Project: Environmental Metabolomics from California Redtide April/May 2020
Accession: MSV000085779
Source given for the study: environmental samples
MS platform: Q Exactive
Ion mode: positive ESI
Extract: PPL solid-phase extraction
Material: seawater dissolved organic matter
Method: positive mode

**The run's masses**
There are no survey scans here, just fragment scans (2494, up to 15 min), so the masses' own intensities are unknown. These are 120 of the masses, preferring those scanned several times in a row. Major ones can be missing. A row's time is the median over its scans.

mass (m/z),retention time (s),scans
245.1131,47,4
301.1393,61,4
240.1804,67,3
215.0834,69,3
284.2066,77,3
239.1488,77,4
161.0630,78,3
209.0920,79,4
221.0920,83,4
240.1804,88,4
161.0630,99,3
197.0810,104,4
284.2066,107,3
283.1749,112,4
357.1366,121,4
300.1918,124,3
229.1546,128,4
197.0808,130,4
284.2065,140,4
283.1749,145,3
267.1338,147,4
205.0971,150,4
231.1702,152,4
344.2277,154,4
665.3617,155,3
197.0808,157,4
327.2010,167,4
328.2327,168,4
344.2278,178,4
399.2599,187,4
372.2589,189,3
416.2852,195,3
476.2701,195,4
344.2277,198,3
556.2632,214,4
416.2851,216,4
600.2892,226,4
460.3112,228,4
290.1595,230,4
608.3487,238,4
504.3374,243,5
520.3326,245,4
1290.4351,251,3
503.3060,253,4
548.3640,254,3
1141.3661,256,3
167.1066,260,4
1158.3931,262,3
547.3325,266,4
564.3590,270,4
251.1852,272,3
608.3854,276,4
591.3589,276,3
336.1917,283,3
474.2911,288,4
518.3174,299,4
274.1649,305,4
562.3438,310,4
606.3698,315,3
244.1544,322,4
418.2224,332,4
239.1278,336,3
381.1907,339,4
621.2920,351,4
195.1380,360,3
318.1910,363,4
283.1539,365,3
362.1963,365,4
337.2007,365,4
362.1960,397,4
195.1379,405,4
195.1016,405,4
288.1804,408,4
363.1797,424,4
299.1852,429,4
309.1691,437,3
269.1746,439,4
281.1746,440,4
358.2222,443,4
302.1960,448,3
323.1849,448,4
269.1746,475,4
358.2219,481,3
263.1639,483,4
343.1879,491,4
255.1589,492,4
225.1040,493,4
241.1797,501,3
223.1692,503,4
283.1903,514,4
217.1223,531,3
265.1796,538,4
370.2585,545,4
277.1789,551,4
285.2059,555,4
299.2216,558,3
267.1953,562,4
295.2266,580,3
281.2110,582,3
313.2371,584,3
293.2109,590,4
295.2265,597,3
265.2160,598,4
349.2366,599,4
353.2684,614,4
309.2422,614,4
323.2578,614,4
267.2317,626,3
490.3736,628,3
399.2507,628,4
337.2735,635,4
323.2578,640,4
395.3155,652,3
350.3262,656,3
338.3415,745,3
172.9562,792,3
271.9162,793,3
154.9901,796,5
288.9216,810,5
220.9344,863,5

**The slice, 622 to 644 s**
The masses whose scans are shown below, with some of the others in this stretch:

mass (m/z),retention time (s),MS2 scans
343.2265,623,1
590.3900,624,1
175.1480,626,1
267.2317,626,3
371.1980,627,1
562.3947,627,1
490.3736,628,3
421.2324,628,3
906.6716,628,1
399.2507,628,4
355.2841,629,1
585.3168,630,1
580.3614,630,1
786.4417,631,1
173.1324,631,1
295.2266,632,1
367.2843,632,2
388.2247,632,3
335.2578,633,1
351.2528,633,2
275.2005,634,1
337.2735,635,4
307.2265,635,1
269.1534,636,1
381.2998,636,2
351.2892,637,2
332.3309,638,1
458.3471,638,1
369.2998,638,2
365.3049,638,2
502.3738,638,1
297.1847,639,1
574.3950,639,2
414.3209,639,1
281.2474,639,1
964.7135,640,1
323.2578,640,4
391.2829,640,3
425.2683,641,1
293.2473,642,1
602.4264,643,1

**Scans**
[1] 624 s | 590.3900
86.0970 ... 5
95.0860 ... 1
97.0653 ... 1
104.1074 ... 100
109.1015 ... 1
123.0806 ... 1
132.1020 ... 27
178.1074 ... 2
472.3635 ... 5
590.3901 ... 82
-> Candidate ion formulas, none certain: C30H56NO10+ 0.83. By mass alone: 132.1020 C6H14NO2+, 104.1074 C5H14NO+, 86.0970 C5H12N+. Possible markers: 104.1074 (choline).

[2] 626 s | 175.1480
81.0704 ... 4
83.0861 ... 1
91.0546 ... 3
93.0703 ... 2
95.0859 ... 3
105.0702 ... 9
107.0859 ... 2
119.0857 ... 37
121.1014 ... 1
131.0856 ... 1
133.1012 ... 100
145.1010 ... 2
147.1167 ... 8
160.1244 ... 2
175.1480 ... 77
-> Ion formula C13H19+; adduct and structure open. Estimated probability 1.00.
Assigned peaks: 175.1480 C13H19+ precursor | 147.1167 C11H15+ (C2H4 lost) | 119.0857 C9H11+ (C4H8 lost) | 105.0702 C8H9+ (C5H10 lost)

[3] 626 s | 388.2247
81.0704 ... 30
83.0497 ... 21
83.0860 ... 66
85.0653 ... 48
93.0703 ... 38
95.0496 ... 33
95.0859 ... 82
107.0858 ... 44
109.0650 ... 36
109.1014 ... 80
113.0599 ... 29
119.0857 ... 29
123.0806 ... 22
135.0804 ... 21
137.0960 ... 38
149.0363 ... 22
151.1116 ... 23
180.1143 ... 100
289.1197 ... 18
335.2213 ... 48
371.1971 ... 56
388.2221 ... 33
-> By mass alone: 151.1116 C10H15O+, 135.0804 C9H11O+, 119.0857 C9H11+, 113.0599 C6H9O2+, 109.1014 C8H13+, 109.0650 C7H9O+, 107.0858 C8H11+, 95.0859 C7H11+, 95.0496 C6H7O+, 93.0703 C7H9+, 85.0653 C5H9O+, 83.0860 C6H11+, 83.0497 C5H7O+, 81.0704 C6H9+.

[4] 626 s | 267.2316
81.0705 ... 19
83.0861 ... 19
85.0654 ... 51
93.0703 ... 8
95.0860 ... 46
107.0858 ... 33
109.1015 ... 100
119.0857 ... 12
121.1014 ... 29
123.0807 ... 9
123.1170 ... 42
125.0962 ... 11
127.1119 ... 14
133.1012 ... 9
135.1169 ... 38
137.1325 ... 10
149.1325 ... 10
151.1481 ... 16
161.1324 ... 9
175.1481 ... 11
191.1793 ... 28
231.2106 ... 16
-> Likely formula C17H30O2 ([M+H]+, ion C17H31O2+). Estimated probability 0.80.
Assigned peaks: 231.2106 C17H27+ (2 H2O lost) | 191.1793 C14H23+ (C3H8O2 lost) | 151.1481 C11H19+ | 149.1325 C11H17+ | 137.1325 C10H17+ | 135.1169 C10H15+ | 127.1119 C8H15O+ | 125.0962 C8H13O+ | 123.1170 C9H15+ | 119.0857 C9H11+ | 109.1015 C8H13+ | 107.0858 C8H11+ | 95.0860 C7H11+ | 93.0703 C7H9+ | 85.0654 C5H9O+ | 83.0861 C6H11+ | 81.0705 C6H9+

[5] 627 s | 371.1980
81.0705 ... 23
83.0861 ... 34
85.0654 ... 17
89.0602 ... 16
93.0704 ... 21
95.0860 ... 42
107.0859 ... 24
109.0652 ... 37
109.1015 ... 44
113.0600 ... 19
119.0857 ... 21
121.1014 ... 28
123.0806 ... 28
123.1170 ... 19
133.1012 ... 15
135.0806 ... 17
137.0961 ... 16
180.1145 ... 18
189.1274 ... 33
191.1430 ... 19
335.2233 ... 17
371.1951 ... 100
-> Candidate ion formulas, none certain: C19H32O5P+ 0.28. Losses from the precursor: HCl to 335.2233. By mass alone: 135.0806 C9H11O+, 123.1170 C9H15+, 119.0857 C9H11+, 113.0600 C6H9O2+, 109.1015 C8H13+, 109.0652 C7H9O+, 107.0859 C8H11+, 95.0860 C7H11+, 93.0704 C7H9+, 89.0602 C4H9O2+, 85.0654 C5H9O+, 83.0861 C6H11+, 81.0705 C6H9+. Possible markers: 89.0602 (polyethylene glycol unit).

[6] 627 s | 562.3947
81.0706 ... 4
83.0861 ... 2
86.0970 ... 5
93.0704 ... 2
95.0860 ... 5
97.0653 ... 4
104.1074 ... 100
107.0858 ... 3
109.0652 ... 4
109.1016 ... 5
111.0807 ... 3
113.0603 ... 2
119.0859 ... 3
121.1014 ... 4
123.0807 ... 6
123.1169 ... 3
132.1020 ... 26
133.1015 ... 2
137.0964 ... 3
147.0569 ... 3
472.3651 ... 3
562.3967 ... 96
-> Candidate ion formulas, none certain: C29H56NO9+ 0.80. Under C29H56NO9+: fragment formulas: 109.1016 C8H13+, 97.0653 C6H9O+, 95.0860 C7H11+.

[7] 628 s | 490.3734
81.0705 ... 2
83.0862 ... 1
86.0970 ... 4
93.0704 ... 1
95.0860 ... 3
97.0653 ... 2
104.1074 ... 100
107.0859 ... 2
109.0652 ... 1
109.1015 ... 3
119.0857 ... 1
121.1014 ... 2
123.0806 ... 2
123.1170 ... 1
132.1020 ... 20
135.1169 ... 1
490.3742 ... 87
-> Ion formula C26H52NO7+; adduct and structure open. Estimated probability 0.99.
Assigned peaks: 490.3742 C26H52NO7+ precursor | 132.1020 C6H14NO2+ | 104.1074 C5H14NO+

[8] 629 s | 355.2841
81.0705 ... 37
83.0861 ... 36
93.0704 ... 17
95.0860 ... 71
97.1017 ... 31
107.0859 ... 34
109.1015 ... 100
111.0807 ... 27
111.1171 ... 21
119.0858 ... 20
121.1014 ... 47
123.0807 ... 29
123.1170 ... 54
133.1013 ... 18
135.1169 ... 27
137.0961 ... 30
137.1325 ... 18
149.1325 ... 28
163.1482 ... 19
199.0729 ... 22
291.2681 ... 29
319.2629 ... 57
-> Ion formula C21H39O4+; adduct and structure open. Estimated probability 1.00.
Assigned peaks: 319.2629 C21H35O2+ (2 H2O lost) | 291.2681 C20H35O+ (CH2O2 + H2O lost) | 163.1482 C12H19+ | 149.1325 C11H17+ | 137.1325 C10H17+ | 135.1169 C10H15+ | 123.1170 C9H15+ | 119.0858 C9H11+ | 111.1171 C8H15+ | 111.0807 C7H11O+ | 109.1015 C8H13+ | 107.0859 C8H11+ | 97.1017 C7H13+ | 95.0860 C7H11+ | 93.0704 C7H9+ | 83.0861 C6H11+ | 81.0705 C6H9+

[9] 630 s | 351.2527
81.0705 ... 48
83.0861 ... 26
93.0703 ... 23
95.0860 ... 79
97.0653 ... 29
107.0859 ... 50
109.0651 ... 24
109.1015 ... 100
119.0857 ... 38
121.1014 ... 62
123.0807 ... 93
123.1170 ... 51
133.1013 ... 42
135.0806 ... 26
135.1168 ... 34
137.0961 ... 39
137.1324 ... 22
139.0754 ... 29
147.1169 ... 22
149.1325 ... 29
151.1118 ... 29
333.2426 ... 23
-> Ion formula C21H35O4+; adduct and structure open. Estimated probability 1.00.
Assigned peaks: 333.2426 C21H33O3+ (H2O lost) | 151.1118 C10H15O+ | 149.1325 C11H17+ | 147.1169 C11H15+ | 139.0754 C8H11O2+ | 137.1324 C10H17+ | 135.1168 C10H15+ | 135.0806 C9H11O+ | 123.1170 C9H15+ | 119.0857 C9H11+ | 109.1015 C8H13+ | 109.0651 C7H9O+ | 107.0859 C8H11+ | 97.0653 C6H9O+ | 95.0860 C7H11+ | 93.0703 C7H9+ | 83.0861 C6H11+ | 81.0705 C6H9+
Candidates, with the chance of each: CCC1OC(=O)C(C)C(O)C(C)C(O)C(C)CC(C)C(=O)C(C)=CC1C as [M+H-H2O]+ 6% | CCC1OC(=O)C(C)=CC(C)C(O)C(C)CC(C)C(=O)C(C)=CC1C as [M+H]+ 4% | none of these 90%

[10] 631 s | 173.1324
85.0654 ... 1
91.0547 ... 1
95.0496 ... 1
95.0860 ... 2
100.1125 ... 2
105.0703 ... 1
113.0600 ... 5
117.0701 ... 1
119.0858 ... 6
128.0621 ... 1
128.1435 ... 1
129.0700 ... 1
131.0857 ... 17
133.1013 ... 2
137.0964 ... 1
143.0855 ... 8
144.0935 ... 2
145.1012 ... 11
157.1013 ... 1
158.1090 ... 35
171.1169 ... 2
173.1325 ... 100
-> Ion formula C13H17+; adduct and structure open. Estimated probability 1.00.
Assigned peaks: 173.1325 C13H17+ precursor | 158.1090 C12H14+• | 145.1012 C11H13+ (C2H4 lost) | 143.0855 C11H11+ (C2H6 lost) | 131.0857 C10H11+ (C3H6 lost) | 129.0700 C10H9+ (C3H8 lost) | 119.0858 C9H11+ (C4H6 lost) | 105.0703 C8H9+ (C5H8 lost) | 95.0860 C7H11+ (C6H6 lost)

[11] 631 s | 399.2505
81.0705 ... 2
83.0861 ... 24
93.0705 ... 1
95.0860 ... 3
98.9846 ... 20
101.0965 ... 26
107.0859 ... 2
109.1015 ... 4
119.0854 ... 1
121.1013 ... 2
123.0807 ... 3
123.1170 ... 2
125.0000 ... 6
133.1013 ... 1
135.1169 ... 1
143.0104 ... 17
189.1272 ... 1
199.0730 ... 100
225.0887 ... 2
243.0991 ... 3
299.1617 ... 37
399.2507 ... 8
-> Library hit: Tri(butoxyethyl)phosphate; C18H39O7P; [M+H]+; CCCCOCCOP(=O)(OCCOCCCC)OCCOCCCC. Class: Organic acids and derivatives > Organic phosphoric acids and derivatives.
Assigned peaks: 399.2507 C18H40O7P+ precursor | 299.1617 C12H28O6P+ (piece *OP(=O)(OCCOCCCC)OCCOCCCC) | 243.0991 C8H20O6P+ | 225.0887 C8H18O5P+ | 199.0730 C6H16O5P+ | 143.0104 C2H8O5P+ | 125.0000 C2H6O4P+ | 101.0965 C6H13O+ (piece *CCOCCCC) | 98.9846 H4O4P+ | 83.0861 C6H11+

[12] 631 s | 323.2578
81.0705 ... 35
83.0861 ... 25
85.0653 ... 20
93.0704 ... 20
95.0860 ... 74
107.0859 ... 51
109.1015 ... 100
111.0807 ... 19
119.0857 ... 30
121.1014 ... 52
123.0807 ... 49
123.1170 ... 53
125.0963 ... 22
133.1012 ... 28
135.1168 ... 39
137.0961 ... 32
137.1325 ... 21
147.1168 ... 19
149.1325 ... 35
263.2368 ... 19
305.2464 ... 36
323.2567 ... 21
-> Ion formula C20H35O3+; adduct and structure open. Estimated probability 1.00.
Assigned peaks: 323.2567 C20H35O3+ precursor | 263.2368 C18H31O+ (C2H4O2 lost) | 149.1325 C11H17+ | 147.1168 C11H15+ | 137.1325 C10H17+ | 135.1168 C10H15+ | 125.0963 C8H13O+ | 123.1170 C9H15+ | 119.0857 C9H11+ | 111.0807 C7H11O+ | 109.1015 C8H13+ | 107.0859 C8H11+ | 95.0860 C7H11+ | 93.0704 C7H9+ | 85.0653 C5H9O+ | 83.0861 C6H11+ | 81.0705 C6H9+

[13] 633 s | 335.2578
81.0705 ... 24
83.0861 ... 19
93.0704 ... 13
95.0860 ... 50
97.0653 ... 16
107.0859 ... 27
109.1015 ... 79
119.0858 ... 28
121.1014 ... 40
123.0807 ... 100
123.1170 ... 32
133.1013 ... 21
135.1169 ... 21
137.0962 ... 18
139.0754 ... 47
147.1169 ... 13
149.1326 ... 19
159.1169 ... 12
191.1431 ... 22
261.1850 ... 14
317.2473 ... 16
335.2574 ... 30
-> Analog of FA 18:3 methyl ester; mass difference +42.0106, +C2H2O. So [M+H]+ of C21H34O3. The formula is firmer than the structure.
Assigned peaks: 335.2574 C21H35O3+ precursor | 191.1431 C13H19O+ | 159.1169 C12H15+ | 149.1326 C11H17+ | 147.1169 C11H15+ | 139.0754 C8H11O2+ | 135.1169 C10H15+ | 123.1170 C9H15+ | 119.0858 C9H11+ | 109.1015 C8H13+ | 107.0859 C8H11+ | 97.0653 C6H9O+ | 95.0860 C7H11+ | 93.0704 C7H9+ | 83.0861 C6H11+ | 81.0705 C6H9+

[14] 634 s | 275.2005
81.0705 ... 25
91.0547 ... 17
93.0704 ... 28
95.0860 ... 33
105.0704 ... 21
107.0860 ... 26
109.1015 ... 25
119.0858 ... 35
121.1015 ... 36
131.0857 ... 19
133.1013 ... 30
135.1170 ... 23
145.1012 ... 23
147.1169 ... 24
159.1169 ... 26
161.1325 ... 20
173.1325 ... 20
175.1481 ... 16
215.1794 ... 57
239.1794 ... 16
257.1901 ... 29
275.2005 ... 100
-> Ion formula C18H27O2+; adduct and structure open. Estimated probability 1.00.
Assigned peaks: 275.2005 C18H27O2+ precursor | 257.1901 C18H25O+ (H2O lost) | 239.1794 C18H23+ (2 H2O lost) | 215.1794 C16H23+ (C2H4O2 lost) | 175.1481 C13H19+ | 173.1325 C13H17+ | 161.1325 C12H17+ | 159.1169 C12H15+ | 147.1169 C11H15+ | 145.1012 C11H13+ | 135.1170 C10H15+ | 131.0857 C10H11+ | 119.0858 C9H11+ | 109.1015 C8H13+ | 107.0860 C8H11+ | 105.0704 C8H9+ | 95.0860 C7H11+ | 93.0704 C7H9+ | 91.0547 C7H7+ | 81.0705 C6H9+

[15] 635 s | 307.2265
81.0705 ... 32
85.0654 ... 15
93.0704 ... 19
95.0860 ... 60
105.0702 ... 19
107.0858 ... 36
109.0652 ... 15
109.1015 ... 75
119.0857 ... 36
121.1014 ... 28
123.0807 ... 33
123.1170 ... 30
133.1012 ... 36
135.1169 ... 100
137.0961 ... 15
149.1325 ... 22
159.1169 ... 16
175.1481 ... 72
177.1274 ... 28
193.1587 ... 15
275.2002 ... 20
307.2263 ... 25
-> Ion formula C19H31O3+; adduct and structure open. Estimated probability 1.00.
Assigned peaks: 307.2263 C19H31O3+ precursor | 193.1587 C13H21O+ | 177.1274 C12H17O+ | 175.1481 C13H19+ | 159.1169 C12H15+ | 149.1325 C11H17+ | 135.1169 C10H15+ | 123.1170 C9H15+ | 119.0857 C9H11+ | 109.1015 C8H13+ | 109.0652 C7H9O+ | 107.0858 C8H11+ | 105.0702 C8H9+ | 95.0860 C7H11+ | 93.0704 C7H9+ | 85.0654 C5H9O+ | 81.0705 C6H9+

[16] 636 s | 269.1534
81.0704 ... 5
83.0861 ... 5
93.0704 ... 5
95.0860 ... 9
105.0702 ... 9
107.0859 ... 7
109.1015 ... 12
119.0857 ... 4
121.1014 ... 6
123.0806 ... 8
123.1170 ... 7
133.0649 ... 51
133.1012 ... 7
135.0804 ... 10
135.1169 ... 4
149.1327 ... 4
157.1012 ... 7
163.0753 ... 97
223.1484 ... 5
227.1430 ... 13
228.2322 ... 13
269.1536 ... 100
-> Ion formula C18H21O2+; adduct and structure open. Estimated probability 0.97.
Assigned peaks: 269.1536 C18H21O2+ precursor | 227.1430 C16H19O+ (C2H2O lost) | 223.1484 C17H19+ (CH2O2 lost) | 163.0753 C10H11O2+ | 157.1012 C12H13+ | 149.1327 C11H17+ | 135.1169 C10H15+ | 135.0804 C9H11O+ | 133.0649 C9H9O+ | 123.1170 C9H15+ | 119.0857 C9H11+ | 109.1015 C8H13+ | 107.0859 C8H11+ | 105.0702 C8H9+ | 95.0860 C7H11+ | 93.0704 C7H9+ | 83.0861 C6H11+ | 81.0704 C6H9+

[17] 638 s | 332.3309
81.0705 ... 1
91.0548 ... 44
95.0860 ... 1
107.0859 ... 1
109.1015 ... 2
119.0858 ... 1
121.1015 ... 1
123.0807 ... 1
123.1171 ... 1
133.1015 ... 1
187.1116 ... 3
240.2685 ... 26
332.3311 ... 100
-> Ion formula C23H42N+; adduct and structure open. Estimated probability 1.00. Class: Benzene and substituted derivatives.
Assigned peaks: 332.3311 C23H42N+ precursor | 240.2685 C16H34N+ (C7H8 lost) | 91.0548 C7H7+

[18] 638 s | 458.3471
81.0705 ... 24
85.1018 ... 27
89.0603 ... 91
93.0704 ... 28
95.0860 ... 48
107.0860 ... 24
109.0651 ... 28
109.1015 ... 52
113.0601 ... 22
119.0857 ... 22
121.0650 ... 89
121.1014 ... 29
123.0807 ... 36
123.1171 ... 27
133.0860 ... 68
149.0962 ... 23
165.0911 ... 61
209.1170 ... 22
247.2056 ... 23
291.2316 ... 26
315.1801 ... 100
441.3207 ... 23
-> Ion formula C25H48NO6+; adduct and structure open. Estimated probability 1.00. Class: Benzene and substituted derivatives.
Assigned peaks: 315.1801 C16H27O6+ | 247.2056 C17H27O+ | 209.1170 C12H17O3+ | 165.0911 C10H13O2+ | 149.0962 C10H13O+ | 123.1171 C9H15+ | 121.0650 C8H9O+ | 119.0857 C9H11+ | 113.0601 C6H9O2+ | 109.1015 C8H13+ | 109.0651 C7H9O+ | 107.0860 C8H11+ | 95.0860 C7H11+ | 93.0704 C7H9+ | 85.1018 C6H13+ | 81.0705 C6H9+

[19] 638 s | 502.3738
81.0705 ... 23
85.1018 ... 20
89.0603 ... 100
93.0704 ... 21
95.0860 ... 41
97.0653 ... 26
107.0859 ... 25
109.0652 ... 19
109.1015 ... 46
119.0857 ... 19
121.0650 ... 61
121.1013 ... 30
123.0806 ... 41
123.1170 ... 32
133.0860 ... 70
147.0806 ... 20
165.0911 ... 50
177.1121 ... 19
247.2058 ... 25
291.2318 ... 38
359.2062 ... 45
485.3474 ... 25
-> Ion formula C27H52NO7+; adduct and structure open. Estimated probability 1.00.
Assigned peaks: 485.3474 C27H49O7+ (NH3 lost) | 359.2062 C18H31O7+ | 247.2058 C17H27O+ | 165.0911 C10H13O2+ | 147.0806 C10H11O+ | 123.1170 C9H15+ | 121.0650 C8H9O+ | 119.0857 C9H11+ | 109.1015 C8H13+ | 109.0652 C7H9O+ | 107.0859 C8H11+ | 97.0653 C6H9O+ | 95.0860 C7H11+ | 93.0704 C7H9+ | 85.1018 C6H13+ | 81.0705 C6H9+

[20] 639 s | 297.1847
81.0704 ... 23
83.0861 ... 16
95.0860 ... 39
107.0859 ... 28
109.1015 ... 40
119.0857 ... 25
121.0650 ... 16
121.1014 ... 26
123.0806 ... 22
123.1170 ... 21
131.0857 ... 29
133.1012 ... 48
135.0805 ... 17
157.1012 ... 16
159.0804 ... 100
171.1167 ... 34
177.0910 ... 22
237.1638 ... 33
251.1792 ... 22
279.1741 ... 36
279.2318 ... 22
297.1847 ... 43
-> Ion formula C20H25O2+; adduct and structure open. Estimated probability 1.00.
Assigned peaks: 297.1847 C20H25O2+ precursor | 279.1741 C20H23O+ (H2O lost) | 251.1792 C19H23+ (CH2O2 lost) | 237.1638 C18H21+ (C2H4O2 lost) | 177.0910 C11H13O2+ | 171.1167 C13H15+ | 159.0804 C11H11O+ | 157.1012 C12H13+ | 135.0805 C9H11O+ | 131.0857 C10H11+ | 123.1170 C9H15+ | 121.0650 C8H9O+ | 119.0857 C9H11+ | 109.1015 C8H13+ | 107.0859 C8H11+ | 95.0860 C7H11+ | 83.0861 C6H11+ | 81.0704 C6H9+

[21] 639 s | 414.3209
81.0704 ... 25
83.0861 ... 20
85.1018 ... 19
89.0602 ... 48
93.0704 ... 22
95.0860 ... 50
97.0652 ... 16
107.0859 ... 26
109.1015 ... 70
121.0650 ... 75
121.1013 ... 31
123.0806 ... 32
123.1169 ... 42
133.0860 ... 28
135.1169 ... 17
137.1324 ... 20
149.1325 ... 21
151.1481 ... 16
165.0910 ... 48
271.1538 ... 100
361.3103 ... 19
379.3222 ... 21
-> Ion formula C23H44NO5+; adduct and structure open. Estimated probability 0.98.
Assigned peaks: 271.1538 C14H23O5+ | 165.0910 C10H13O2+ | 151.1481 C11H19+ | 149.1325 C11H17+ | 137.1324 C10H17+ | 135.1169 C10H15+ | 123.1169 C9H15+ | 121.0650 C8H9O+ | 109.1015 C8H13+ | 107.0859 C8H11+ | 97.0652 C6H9O+ | 95.0860 C7H11+ | 93.0704 C7H9+ | 85.1018 C6H13+ | 83.0861 C6H11+ | 81.0704 C6H9+

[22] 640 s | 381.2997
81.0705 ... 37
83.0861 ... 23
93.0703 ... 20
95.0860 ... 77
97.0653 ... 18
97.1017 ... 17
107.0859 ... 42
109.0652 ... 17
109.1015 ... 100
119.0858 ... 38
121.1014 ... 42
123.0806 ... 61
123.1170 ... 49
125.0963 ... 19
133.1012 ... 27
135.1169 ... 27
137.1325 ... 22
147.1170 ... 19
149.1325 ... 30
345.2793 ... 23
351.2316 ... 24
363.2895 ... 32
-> Ion formula C23H41O4+; adduct and structure open. Estimated probability 1.00.
Assigned peaks: 363.2895 C23H39O3+ (H2O lost) | 345.2793 C23H37O2+ (2 H2O lost) | 149.1325 C11H17+ | 147.1170 C11H15+ | 137.1325 C10H17+ | 135.1169 C10H15+ | 125.0963 C8H13O+ | 123.1170 C9H15+ | 119.0858 C9H11+ | 109.1015 C8H13+ | 109.0652 C7H9O+ | 107.0859 C8H11+ | 97.1017 C7H13+ | 97.0653 C6H9O+ | 95.0860 C7H11+ | 93.0703 C7H9+ | 83.0861 C6H11+ | 81.0705 C6H9+

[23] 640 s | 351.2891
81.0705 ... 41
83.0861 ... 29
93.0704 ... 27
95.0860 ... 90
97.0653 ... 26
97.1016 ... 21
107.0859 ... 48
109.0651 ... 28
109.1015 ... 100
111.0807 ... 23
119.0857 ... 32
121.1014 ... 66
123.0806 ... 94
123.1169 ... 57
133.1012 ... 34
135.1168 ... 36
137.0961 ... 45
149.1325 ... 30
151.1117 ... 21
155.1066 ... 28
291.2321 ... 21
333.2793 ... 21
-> Ion formula C22H39O3+; adduct and structure open. Estimated probability 0.98.
Assigned peaks: 333.2793 C22H37O2+ (H2O lost) | 291.2321 C19H31O2+ (C3H8O lost) | 155.1066 C9H15O2+ | 151.1117 C10H15O+ | 149.1325 C11H17+ | 135.1168 C10H15+ | 123.1169 C9H15+ | 119.0857 C9H11+ | 111.0807 C7H11O+ | 109.1015 C8H13+ | 109.0651 C7H9O+ | 107.0859 C8H11+ | 97.1016 C7H13+ | 97.0653 C6H9O+ | 95.0860 C7H11+ | 93.0704 C7H9+ | 83.0861 C6H11+ | 81.0705 C6H9+

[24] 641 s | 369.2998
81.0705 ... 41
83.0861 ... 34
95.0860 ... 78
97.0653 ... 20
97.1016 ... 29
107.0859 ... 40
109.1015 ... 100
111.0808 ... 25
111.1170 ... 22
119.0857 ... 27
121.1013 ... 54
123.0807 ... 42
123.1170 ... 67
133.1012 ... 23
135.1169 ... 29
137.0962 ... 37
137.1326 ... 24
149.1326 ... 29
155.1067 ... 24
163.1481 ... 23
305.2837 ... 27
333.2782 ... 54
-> Level 3: related to FA 18:2, with +C4H8O2 (+88.0524 Da). Likely C22H40O4, observed as [M+H]+. The scaffold is a hypothesis.
Assigned peaks: 163.1481 C12H19+ | 155.1067 C9H15O2+ | 149.1326 C11H17+ | 137.1326 C10H17+ | 135.1169 C10H15+ | 123.1170 C9H15+ | 119.0857 C9H11+ | 111.1170 C8H15+ | 111.0808 C7H11O+ | 109.1015 C8H13+ | 107.0859 C8H11+ | 97.1016 C7H13+ | 97.0653 C6H9O+ | 95.0860 C7H11+ | 83.0861 C6H11+ | 81.0705 C6H9+

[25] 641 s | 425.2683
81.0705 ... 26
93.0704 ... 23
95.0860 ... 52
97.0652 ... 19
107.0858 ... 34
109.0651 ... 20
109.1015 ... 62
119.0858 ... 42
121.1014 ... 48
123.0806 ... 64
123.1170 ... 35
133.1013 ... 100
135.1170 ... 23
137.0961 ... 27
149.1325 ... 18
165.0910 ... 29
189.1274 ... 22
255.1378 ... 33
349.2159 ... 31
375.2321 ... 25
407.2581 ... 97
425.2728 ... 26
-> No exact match. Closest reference: a known compound, CC1=C(CCC(C)CC(=O)O)C2(C)CCCC(C)(C)C2C(=O)C1 ([M+H]+ 321.2424), shifted by +104.0262 (+C7H4O). That gives C27H36O4 ([M+H]+). Treat the relationship as a lead only.
Assigned peaks: 425.2728 C27H37O4+ precursor | 407.2581 C27H35O3+ (H2O lost) | 255.1378 C17H19O2+ | 149.1325 C11H17+ | 135.1170 C10H15+ | 123.1170 C9H15+ | 119.0858 C9H11+ | 109.1015 C8H13+ | 109.0651 C7H9O+ | 107.0858 C8H11+ | 97.0652 C6H9O+ | 95.0860 C7H11+ | 93.0704 C7H9+ | 81.0705 C6H9+

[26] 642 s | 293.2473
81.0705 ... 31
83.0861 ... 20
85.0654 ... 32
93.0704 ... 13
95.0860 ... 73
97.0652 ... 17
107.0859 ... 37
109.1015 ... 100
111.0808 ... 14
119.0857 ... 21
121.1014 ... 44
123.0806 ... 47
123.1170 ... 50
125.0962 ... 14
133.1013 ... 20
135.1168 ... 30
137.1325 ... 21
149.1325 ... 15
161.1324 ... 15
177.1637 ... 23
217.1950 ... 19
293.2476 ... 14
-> Likely formula C19H32O2 ([M+H]+, ion C19H33O2+). Estimated probability 0.89. Class: Fatty Acyls.
Assigned peaks: 293.2476 C19H33O2+ precursor | 217.1950 C16H25+ (C3H8O2 lost) | 177.1637 C13H21+ | 161.1324 C12H17+ | 149.1325 C11H17+ | 137.1325 C10H17+ | 135.1168 C10H15+ | 125.0962 C8H13O+ | 123.1170 C9H15+ | 119.0857 C9H11+ | 111.0808 C7H11O+ | 109.1015 C8H13+ | 107.0859 C8H11+ | 97.0652 C6H9O+ | 95.0860 C7H11+ | 93.0704 C7H9+ | 85.0654 C5H9O+ | 83.0861 C6H11+ | 81.0705 C6H9+

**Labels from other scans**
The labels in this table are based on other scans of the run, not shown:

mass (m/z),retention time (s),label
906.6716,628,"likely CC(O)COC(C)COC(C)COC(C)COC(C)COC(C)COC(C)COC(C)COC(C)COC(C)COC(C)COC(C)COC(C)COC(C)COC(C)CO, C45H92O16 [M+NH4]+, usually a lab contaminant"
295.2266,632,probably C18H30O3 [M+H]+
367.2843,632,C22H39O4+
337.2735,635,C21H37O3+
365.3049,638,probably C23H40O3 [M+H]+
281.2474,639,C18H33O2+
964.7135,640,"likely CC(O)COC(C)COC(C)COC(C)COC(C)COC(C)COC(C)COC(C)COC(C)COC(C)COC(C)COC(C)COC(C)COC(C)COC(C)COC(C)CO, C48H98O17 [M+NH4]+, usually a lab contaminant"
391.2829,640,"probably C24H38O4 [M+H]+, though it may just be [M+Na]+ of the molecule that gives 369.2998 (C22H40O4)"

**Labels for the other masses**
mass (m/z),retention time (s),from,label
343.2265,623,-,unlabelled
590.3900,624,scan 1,unlabelled
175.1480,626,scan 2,C13H19+
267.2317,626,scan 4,probably C17H30O2 [M+H]+
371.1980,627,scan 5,unlabelled
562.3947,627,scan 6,unlabelled
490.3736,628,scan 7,C26H52NO7+
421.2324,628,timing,"probably [M+Na]+ of the molecule that gives 399.2507 (putatively Tri(butoxyethyl)phosphate), usually a lab contaminant"
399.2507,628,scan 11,"putatively Tri(butoxyethyl)phosphate, C18H39O7P [M+H]+, usually a lab contaminant"
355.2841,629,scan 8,C21H39O4+
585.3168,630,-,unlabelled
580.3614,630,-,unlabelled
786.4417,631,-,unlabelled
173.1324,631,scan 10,C13H17+
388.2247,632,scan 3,unlabelled
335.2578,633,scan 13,probably C21H34O3 [M+H]+
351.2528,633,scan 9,C21H35O4+
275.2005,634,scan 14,C18H27O2+
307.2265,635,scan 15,C19H31O3+
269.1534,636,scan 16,C18H21O2+
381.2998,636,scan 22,C23H41O4+
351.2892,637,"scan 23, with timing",probably [M+H-H2O]+ of the molecule that gives 369.2998 (C22H40O4)
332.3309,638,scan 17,C23H42N+
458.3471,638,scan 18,C25H48NO6+
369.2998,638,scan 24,probably C22H40O4 [M+H]+
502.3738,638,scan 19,C27H52NO7+
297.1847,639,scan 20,C20H25O2+
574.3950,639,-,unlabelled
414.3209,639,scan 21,C23H44NO5+
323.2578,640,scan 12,C20H35O3+
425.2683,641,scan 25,probably C27H36O4 [M+H]+
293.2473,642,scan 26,probably C19H32O2 [M+H]+
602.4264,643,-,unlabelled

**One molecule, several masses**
- At 628 s, 2 masses probably come from one molecule, putatively Tri(butoxyethyl)phosphate (C18H39O7P), usually a lab contaminant: 399.2507 [M+H]+ and 421.2324 [M+Na]+.
- At 638 s, 2 masses probably come from one molecule, C22H40O4: 369.2998 [M+H]+ and 351.2892 [M+H-H2O]+.